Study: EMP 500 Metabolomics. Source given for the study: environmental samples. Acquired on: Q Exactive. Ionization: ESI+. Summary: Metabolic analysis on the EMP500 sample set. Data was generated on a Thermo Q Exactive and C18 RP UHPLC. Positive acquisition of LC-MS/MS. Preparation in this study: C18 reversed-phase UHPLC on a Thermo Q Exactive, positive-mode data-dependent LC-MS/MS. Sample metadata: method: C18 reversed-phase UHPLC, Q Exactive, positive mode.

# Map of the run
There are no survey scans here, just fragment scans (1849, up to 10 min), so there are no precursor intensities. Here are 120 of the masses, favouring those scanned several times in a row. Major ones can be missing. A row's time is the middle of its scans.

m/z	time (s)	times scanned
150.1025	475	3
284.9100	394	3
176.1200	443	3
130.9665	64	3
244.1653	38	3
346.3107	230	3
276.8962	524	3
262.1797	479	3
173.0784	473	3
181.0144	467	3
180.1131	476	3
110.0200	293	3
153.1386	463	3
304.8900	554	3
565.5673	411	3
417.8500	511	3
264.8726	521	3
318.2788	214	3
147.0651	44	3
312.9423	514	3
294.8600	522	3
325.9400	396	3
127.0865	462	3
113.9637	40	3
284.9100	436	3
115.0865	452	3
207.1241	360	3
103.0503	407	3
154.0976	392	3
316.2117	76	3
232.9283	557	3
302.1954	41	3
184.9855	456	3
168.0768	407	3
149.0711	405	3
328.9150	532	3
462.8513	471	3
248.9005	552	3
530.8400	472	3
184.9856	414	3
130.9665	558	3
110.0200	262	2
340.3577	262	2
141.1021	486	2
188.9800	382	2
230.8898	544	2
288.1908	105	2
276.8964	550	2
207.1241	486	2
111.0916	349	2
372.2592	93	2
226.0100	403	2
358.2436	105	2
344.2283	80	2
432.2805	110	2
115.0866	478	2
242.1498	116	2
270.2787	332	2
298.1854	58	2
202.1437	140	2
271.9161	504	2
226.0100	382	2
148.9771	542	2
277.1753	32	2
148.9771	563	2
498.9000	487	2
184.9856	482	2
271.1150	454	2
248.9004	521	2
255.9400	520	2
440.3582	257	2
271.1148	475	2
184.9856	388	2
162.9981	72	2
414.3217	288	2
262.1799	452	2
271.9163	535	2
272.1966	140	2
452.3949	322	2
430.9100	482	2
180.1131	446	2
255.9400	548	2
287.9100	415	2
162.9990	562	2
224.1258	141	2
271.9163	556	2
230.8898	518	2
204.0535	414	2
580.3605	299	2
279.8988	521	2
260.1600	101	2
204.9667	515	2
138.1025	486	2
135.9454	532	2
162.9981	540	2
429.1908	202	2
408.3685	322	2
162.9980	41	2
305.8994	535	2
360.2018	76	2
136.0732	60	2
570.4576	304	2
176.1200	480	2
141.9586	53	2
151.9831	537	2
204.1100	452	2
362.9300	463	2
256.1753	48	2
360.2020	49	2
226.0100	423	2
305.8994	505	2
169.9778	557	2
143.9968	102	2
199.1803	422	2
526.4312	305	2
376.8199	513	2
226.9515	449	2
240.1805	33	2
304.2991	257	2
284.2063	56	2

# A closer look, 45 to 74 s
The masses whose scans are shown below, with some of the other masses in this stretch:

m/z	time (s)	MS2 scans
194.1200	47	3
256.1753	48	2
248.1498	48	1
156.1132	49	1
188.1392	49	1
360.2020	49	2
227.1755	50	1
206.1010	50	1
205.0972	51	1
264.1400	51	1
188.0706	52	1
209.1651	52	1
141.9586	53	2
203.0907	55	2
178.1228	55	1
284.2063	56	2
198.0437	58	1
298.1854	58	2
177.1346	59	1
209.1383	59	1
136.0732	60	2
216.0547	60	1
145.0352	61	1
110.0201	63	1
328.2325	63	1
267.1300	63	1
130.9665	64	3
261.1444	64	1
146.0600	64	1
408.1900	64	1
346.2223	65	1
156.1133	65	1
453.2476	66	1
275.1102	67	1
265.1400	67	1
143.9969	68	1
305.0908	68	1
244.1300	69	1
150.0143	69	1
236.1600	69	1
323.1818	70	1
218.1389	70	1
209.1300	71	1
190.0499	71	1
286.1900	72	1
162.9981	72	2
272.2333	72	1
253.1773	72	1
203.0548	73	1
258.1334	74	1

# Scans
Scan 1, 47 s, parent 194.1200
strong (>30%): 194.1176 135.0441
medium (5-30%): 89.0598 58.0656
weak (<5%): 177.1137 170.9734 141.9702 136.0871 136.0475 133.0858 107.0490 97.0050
Ion C11H16NO2+, likely [M+H]+ of C11H15NO2; structure open.
Peak assignments: 58.0656 C3H8N+; 107.0490 C7H7O+ loss of C4H9NO; 135.0441 C8H7O2+ loss of C3H9N; 194.1176 C11H16NO2+ precursor
Structure candidates for C11H15NO2 [M+H]+, most likely first: Butyl 4-aminobenzoate, CCCCOC(=O)c1ccc(N)cc1, p=20%; pentyl pyridine-4-carboxylate, CCCCCOC(=O)c1ccncc1, p=4%; something else, p=76%

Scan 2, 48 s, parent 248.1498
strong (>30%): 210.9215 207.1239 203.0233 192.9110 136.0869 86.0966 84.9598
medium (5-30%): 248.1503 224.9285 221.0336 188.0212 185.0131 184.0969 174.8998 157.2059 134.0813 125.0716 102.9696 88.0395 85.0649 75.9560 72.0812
Ion formula probably C11H22NO5+. This scan alone may not settle the call.

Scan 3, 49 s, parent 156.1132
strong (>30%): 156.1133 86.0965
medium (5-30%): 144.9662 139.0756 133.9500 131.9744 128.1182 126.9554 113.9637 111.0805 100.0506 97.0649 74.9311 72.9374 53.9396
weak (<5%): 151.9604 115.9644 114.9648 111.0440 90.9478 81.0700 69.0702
Ion C7H14N3O+, likely [M+H]+ of C7H13N3O; structure open.
Peak assignments: 86.0965 C5H12N+ loss of C2H2N2O; 97.0649 C6H9O+ loss of CH5N3; 100.0506 C3H6N3O+ loss of C4H8; 128.1182 C6H14N3+ loss of CO; 156.1133 C7H14N3O+ precursor

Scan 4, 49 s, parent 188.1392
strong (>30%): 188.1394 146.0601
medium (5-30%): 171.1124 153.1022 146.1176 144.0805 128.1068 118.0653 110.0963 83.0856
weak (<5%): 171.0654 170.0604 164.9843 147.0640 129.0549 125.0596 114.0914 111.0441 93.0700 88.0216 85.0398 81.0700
Ion C8H18N3O2+, likely [M+H]+ of C8H17N3O2; structure open.
Peak assignments: 81.0700 C6H9+; 83.0856 C6H11+; 85.0398 C3H5N2O+; 93.0700 C7H9+; 110.0963 C7H12N+ loss of CH6N2O2; 114.0914 C6H12NO+ loss of C2H6N2O; 128.1068 C7H14NO+ loss of CH4N2O; 146.1176 C7H16NO2+ loss of CH2N2; 153.1022 C8H13N2O+ loss of H2O + NH3; 171.1124 C8H15N2O2+ loss of NH3; 188.1394 C8H18N3O2+ precursor

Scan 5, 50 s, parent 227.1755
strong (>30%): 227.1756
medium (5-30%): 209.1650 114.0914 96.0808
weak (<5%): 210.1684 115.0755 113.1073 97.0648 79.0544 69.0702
Composition C12H23N2O2+; not identified further.
Peak assignments: 69.0702 C5H9+; 79.0544 C6H7+; 96.0808 C6H10N+; 97.0648 C6H9O+; 113.1073 C6H13N2+; 114.0914 C6H12NO+; 115.0755 C6H11O2+; 209.1650 C12H21N2O+ loss of H2O; 227.1756 C12H23N2O2+ precursor

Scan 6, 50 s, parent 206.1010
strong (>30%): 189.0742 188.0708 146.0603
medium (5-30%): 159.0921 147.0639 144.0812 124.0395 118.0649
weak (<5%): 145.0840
Likely Tryptophan, NC(Cc1c[nH]c2ccccc12)C(=O)O (C11H12N2O2, [M+H]+). Likely class: Indoles and derivatives. The selected precursor is its M+1 isotope peak.

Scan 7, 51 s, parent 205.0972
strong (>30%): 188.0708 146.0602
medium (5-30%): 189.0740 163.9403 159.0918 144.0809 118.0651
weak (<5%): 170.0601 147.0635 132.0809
Putatively Tryptophan (C11H12N2O2, [M+H]+): c12ccccc1[nH]cc2CC(N)C(=O)O Ambiguous: O=C(O)CNCc1c[nH]c2ccccc12 fits too. Compound class: Indoles and derivatives.
Peak assignments: 118.0651 C8H8N+ loss of C3H5NO2; 132.0809 C9H10N+ loss of C2H3NO2; 144.0809 C10H10N+ loss of CH3NO2; 146.0602 C9H8NO+ loss of C2H5NO; 159.0918 C10H11N2+ loss of CH2O2; 170.0601 C11H8NO+ loss of H2O + NH3; 188.0708 C11H10NO2+ loss of NH3

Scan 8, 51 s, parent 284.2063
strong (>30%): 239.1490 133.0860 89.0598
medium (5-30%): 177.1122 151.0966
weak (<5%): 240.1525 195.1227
Ion C12H30NO6+, likely [M+NH4]+ of C12H26O6; structure open. Likely class: Organooxygen compounds.
Peak assignments: 89.0598 C4H9O2+; 133.0860 C6H13O3+; 151.0966 C6H15O4+; 195.1227 C8H19O5+ loss of C4H11NO; 239.1490 C10H23O6+ loss of C2H7N
Structure candidates for C12H26O6 [M+NH4]+, most likely first: 3,6,9,12,15-Pentaoxaheptadecan-1-ol, CCOCCOCCOCCOCCOCCO, p=54%; something else, p=46%

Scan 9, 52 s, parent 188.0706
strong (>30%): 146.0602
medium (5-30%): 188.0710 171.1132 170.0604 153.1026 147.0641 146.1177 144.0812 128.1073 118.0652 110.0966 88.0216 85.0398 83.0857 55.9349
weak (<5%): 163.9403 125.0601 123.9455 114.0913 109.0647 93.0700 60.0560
Elutes with scan 7, and together they fit one molecule, C11H12N2O2, as [M+H]+ there and [M+H-NH3]+ here. So this ion is probably C11H10NO2+.
Peak assignments: 118.0652 C8H8N+ loss of C3H2O2; 144.0812 C10H10N+ loss of CO2; 146.0602 C9H8NO+ loss of C2H2O; 170.0604 C11H8NO+ loss of H2O; 188.0710 C11H10NO2+ precursor

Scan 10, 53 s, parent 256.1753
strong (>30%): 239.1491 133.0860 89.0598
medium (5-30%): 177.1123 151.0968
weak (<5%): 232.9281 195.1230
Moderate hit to pentaethylene glycol, OCCOCCOCCOCCOCCO; C10H22O6 as [M+NH4]+. The formula is firmer than the structure.
Peak assignments: 89.0598 C4H9O2+; 133.0860 C6H13O3+; 177.1123 C8H17O4+

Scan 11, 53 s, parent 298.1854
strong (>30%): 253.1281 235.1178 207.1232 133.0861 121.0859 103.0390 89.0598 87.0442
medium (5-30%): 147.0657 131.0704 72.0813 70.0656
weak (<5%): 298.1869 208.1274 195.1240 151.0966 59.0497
Ion C12H28NO7+, likely [M+NH4]+ of C12H24O7; structure open. Likely class: Carboxylic acids and derivatives.
Peak assignments: 87.0442 C4H7O2+; 89.0598 C4H9O2+; 103.0390 C4H7O3+; 121.0859 C5H13O3+; 131.0704 C6H11O3+; 133.0861 C6H13O3+; 147.0657 C6H11O4+; 207.1232 C9H19O5+ loss of C3H9NO2; 235.1178 C10H19O6+; 253.1281 C10H21O7+ loss of C2H7N; 298.1869 C12H28NO7+ precursor
Structure candidates for C12H24O7 [M+NH4]+, most likely first: CCOC(=O)COCCOCCOCCOCCO, p=48%; something else, p=52%

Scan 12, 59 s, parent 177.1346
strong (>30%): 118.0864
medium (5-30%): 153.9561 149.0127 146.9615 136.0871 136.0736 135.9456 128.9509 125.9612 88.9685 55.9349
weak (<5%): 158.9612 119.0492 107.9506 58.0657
Ion formula probably C6H17N4O2+. The call may need more than this one scan.
Peak assignments: 118.0864 C5H12NO2+ loss of CH5N3
Structure candidates for C6H16N4O2 [M+H]+, most likely first: NC(N)=NCCNCC(O)CO (in silico), p=11%; 2-[(4S)-4-amino-5,5-dihydroxypentyl]guanidine, NC(N)=NCCCC(N)C(O)O, p=4%; something else, p=85%

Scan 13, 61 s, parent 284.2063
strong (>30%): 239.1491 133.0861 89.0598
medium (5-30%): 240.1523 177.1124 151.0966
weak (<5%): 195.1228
Ion C12H30NO6+, likely [M+NH4]+ of C12H26O6; structure open. Likely class: Organooxygen compounds.
Peak assignments: 89.0598 C4H9O2+; 133.0861 C6H13O3+; 151.0966 C6H15O4+; 195.1228 C8H19O5+ loss of C4H11NO; 239.1491 C10H23O6+ loss of C2H7N
Structure candidates for C12H26O6 [M+NH4]+, most likely first: 3,6,9,12,15-Pentaoxaheptadecan-1-ol, CCOCCOCCOCCOCCOCCO, p=54%; something else, p=46%

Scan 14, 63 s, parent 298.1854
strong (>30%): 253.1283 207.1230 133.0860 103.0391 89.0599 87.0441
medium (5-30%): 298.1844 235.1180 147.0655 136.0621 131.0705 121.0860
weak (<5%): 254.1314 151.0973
Ion C12H28NO7+, likely [M+NH4]+ of C12H24O7; structure open. Likely class: Carboxylic acids and derivatives.
Peak assignments: 87.0441 C4H7O2+; 89.0599 C4H9O2+; 103.0391 C4H7O3+; 121.0860 C5H13O3+; 131.0705 C6H11O3+; 133.0860 C6H13O3+; 147.0655 C6H11O4+; 207.1230 C9H19O5+ loss of C3H9NO2; 235.1180 C10H19O6+; 253.1283 C10H21O7+ loss of C2H7N; 298.1844 C12H28NO7+ precursor
Structure candidates for C12H24O7 [M+NH4]+, most likely first: CCOC(=O)COCCOCCOCCOCCO, p=48%; something else, p=52%

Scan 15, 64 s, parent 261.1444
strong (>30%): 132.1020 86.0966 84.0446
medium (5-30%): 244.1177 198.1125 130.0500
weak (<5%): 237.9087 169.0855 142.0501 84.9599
Level 2: gamma-Glutamylleucine | C11H20N2O5 | [M+H]+ | O=C(O)C(N)CCC(=O)NC(CC(C)C)C(=O)O Regioisomers cannot be ruled out by MS2. (Organic acids and derivatives / Carboxylic acids and derivatives).
Peak assignments: 84.0446 C4H6NO+; 86.0966 C5H12N+; 130.0500 C5H8NO3+; 132.1020 C6H14NO2+; 142.0501 C6H8NO3+; 169.0855 C9H13O3+ loss of C2H8N2O2; 198.1125 C10H16NO3+ loss of CH5NO2; 244.1177 C11H18NO5+ loss of NH3

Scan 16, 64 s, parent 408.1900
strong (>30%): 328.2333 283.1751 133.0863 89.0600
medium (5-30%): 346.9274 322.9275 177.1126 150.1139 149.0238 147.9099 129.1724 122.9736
Precursor loses SO3 to 328.2333. Low-mass fragments fit 133.0863 C6H13O3+, 89.0600 C4H9O2+. Commonly read as 133.0863 (polyethylene glycol unit), 89.0600 (polyethylene glycol unit), though other structures fit. No confident formula. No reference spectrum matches.

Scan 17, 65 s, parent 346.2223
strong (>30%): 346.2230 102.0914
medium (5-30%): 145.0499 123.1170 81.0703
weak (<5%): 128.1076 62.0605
Ion C17H32NO6+, likely [M+H]+ of C17H31NO6; structure open.
Peak assignments: 62.0605 C2H8NO+; 81.0703 C6H9+; 102.0914 C5H12NO+; 123.1170 C9H15+; 145.0499 C6H9O4+; 346.2230 C17H32NO6+ precursor
Structure candidates for C17H31NO6 [M+H]+, most likely first: CC1(C)CC(OC(=O)CCC(=O)OCCO)CC(C)(C)N1CCO (in silico), p=16%; CC1(C)CC(OCCOC(=O)CCC(=O)O)CC(C)(C)N1CCO (in silico), p=5%; something else, p=79%

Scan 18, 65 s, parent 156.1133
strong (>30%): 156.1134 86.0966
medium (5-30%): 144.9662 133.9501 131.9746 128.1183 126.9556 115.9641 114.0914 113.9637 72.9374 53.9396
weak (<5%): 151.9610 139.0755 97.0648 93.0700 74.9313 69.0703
Ion C7H14N3O+, likely [M+H]+ of C7H13N3O; structure open.
Peak assignments: 86.0966 C5H12N+ loss of C2H2N2O; 97.0648 C6H9O+ loss of CH5N3; 114.0914 C6H12NO+ loss of CH2N2; 128.1183 C6H14N3+ loss of CO; 156.1134 C7H14N3O+ precursor

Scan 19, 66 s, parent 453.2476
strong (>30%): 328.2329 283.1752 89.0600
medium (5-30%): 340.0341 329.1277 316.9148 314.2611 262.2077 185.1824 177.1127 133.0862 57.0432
Low-mass fragments fit 133.0862 C6H13O3+, 89.0600 C4H9O2+. Commonly read as 89.0600 (polyethylene glycol unit), though other structures fit. No confident formula. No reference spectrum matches.

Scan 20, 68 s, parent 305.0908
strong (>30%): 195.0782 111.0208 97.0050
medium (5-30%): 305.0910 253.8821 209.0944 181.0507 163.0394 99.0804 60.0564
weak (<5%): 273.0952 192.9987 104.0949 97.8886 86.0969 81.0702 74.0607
Ion formula probably C9H23O7P2+.
Peak assignments: 81.0702 C6H9+; 97.0050 CH6O3P+; 99.0804 C6H11O+; 111.0208 C2H8O3P+; 163.0394 C9H7O3+; 195.0782 C7H16O4P+; 209.0944 C8H18O4P+ loss of CH5O3P; 305.0910 C9H23O7P2+ precursor

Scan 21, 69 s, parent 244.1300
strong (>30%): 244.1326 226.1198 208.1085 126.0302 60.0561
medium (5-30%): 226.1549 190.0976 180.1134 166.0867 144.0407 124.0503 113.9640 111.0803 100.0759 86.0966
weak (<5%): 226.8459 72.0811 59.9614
Precursor loses H2O to 226.1198, 2 H2O to 208.1085, CH2O2 + H2O to 180.1134. Tentative formulas, best first: C10H18N3O4+, score 0.64. The first would be C10H17N3O4 as [M+H]+. Under C10H18N3O4+: assigned product ions: 226.1198 C10H16N3O3+, 208.1085 C10H14N3O2+, 190.0976 C10H12N3O+, 180.1134 C9H14N3O+, 166.0867 C9H12NO2+, 144.0407 C4H6N3O3+, 126.0302 C4H4N3O2+, 124.0503 C5H6N3O+, 111.0803 C7H11O+, 100.0759 C5H10NO+, 86.0966 C5H12N+, 72.0811 C4H10N+. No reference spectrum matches.

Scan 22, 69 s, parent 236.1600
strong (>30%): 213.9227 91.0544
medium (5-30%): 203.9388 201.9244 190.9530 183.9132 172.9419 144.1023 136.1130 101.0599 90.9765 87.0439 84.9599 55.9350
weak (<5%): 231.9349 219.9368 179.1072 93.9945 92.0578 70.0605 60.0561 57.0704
Low-mass fragments fit 144.1023 C7H14NO2+, 101.0599 C5H9O2+, 87.0439 C4H7O2+. No confident formula. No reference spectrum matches.

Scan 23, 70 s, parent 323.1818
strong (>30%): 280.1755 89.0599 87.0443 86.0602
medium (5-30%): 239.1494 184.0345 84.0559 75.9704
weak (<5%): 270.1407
Precursor loses HNCO to 280.1755. Low-mass fragments fit 89.0599 C4H9O2+, 87.0443 C4H7O2+, 86.0602 C4H8NO+. Commonly read as 89.0599 (polyethylene glycol unit), though other structures fit. Tentative formulas, best first: C13H27N2O7+, score 0.15. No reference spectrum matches.

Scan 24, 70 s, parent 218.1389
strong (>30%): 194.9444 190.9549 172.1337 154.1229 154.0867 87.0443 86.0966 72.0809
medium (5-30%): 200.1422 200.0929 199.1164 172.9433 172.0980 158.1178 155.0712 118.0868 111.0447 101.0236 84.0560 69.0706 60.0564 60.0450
Composition C10H20NO4+; not identified further. Likely class: Carboxylic acids and derivatives.
Peak assignments: 60.0450 C2H6NO+; 69.0706 C5H9+; 72.0809 C4H10N+; 86.0966 C5H12N+; 87.0443 C4H7O2+; 101.0236 C4H5O3+; 111.0447 C6H7O2+; 118.0868 C5H12NO2+; 154.0867 C8H12NO2+; 154.1229 C9H16NO+ loss of CH2O2 + H2O; 155.0712 C8H11O3+; 158.1178 C8H16NO2+ loss of C2H4O2; 172.1337 C9H18NO2+ loss of CH2O2

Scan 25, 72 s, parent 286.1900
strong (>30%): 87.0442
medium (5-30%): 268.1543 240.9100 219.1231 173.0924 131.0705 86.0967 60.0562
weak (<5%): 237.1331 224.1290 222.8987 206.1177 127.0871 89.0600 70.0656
Low-mass fragments fit 86.0967 C5H12N+. No confident formula. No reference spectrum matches.

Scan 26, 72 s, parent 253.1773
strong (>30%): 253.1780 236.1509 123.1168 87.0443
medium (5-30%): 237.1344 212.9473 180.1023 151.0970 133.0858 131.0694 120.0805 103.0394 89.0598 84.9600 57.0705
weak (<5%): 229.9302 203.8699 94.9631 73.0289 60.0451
Precursor loses NH3 to 236.1509. Low-mass fragments fit 103.0394 C4H7O3+, 89.0598 C4H9O2+, 87.0443 C4H7O2+, 60.0451 C2H6NO+, 57.0705 C4H9+. No confident formula. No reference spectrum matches.

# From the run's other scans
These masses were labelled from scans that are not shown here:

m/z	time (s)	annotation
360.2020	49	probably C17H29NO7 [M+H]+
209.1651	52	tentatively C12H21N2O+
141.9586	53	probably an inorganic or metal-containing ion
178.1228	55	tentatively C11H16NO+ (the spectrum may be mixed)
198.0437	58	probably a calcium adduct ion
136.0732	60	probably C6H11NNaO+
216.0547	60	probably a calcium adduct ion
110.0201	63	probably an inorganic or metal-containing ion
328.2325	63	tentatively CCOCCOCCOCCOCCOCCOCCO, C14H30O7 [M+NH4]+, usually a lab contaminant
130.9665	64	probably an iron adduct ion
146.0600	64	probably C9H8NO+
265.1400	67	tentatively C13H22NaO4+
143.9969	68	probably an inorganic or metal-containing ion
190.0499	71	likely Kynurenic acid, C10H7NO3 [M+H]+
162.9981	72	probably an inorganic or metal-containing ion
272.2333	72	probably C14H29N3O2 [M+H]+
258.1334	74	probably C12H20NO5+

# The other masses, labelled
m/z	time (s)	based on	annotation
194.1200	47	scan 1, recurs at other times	probably C11H15NO2 [M+H]+ (perhaps background, or a peak's tail)
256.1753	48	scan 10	tentatively pentaethylene glycol or an isomer, C10H22O6 [M+NH4]+, usually a lab contaminant
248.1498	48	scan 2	tentatively C11H22NO5+
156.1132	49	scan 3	probably C7H13N3O [M+H]+
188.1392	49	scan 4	probably C8H17N3O2 [M+H]+
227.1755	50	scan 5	C12H23N2O2+
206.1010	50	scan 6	perhaps an isotope peak of C11H13N2O2+
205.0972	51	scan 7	putatively Tryptophan or an isomer, C11H12N2O2 [M+H]+
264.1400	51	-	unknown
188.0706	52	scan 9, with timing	probably [M+H-NH3]+ of the molecule that gives 205.0972 (putatively Tryptophan or an isomer)
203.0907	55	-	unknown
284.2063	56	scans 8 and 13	probably C12H26O6 [M+NH4]+
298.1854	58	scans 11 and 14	probably C12H24O7 [M+NH4]+
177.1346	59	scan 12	tentatively C6H17N4O2+
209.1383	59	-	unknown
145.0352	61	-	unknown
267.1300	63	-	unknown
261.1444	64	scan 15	putatively gamma-Glutamylleucine or an isomer, C11H20N2O5 [M+H]+
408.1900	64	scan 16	unknown
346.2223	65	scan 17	probably C17H31NO6 [M+H]+
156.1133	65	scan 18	probably C7H13N3O [M+H]+
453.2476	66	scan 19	unknown
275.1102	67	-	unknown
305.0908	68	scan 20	tentatively C9H23O7P2+
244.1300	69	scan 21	unknown
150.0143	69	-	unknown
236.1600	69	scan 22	unknown
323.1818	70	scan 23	unknown
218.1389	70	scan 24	C10H20NO4+
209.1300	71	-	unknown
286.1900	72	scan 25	unknown
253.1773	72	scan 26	unknown
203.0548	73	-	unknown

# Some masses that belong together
- At 51 s, 2 masses probably come from one molecule, putatively Tryptophan or an isomer (C11H12N2O2): 205.0972 [M+H]+ and 188.0706 [M+H-NH3]+.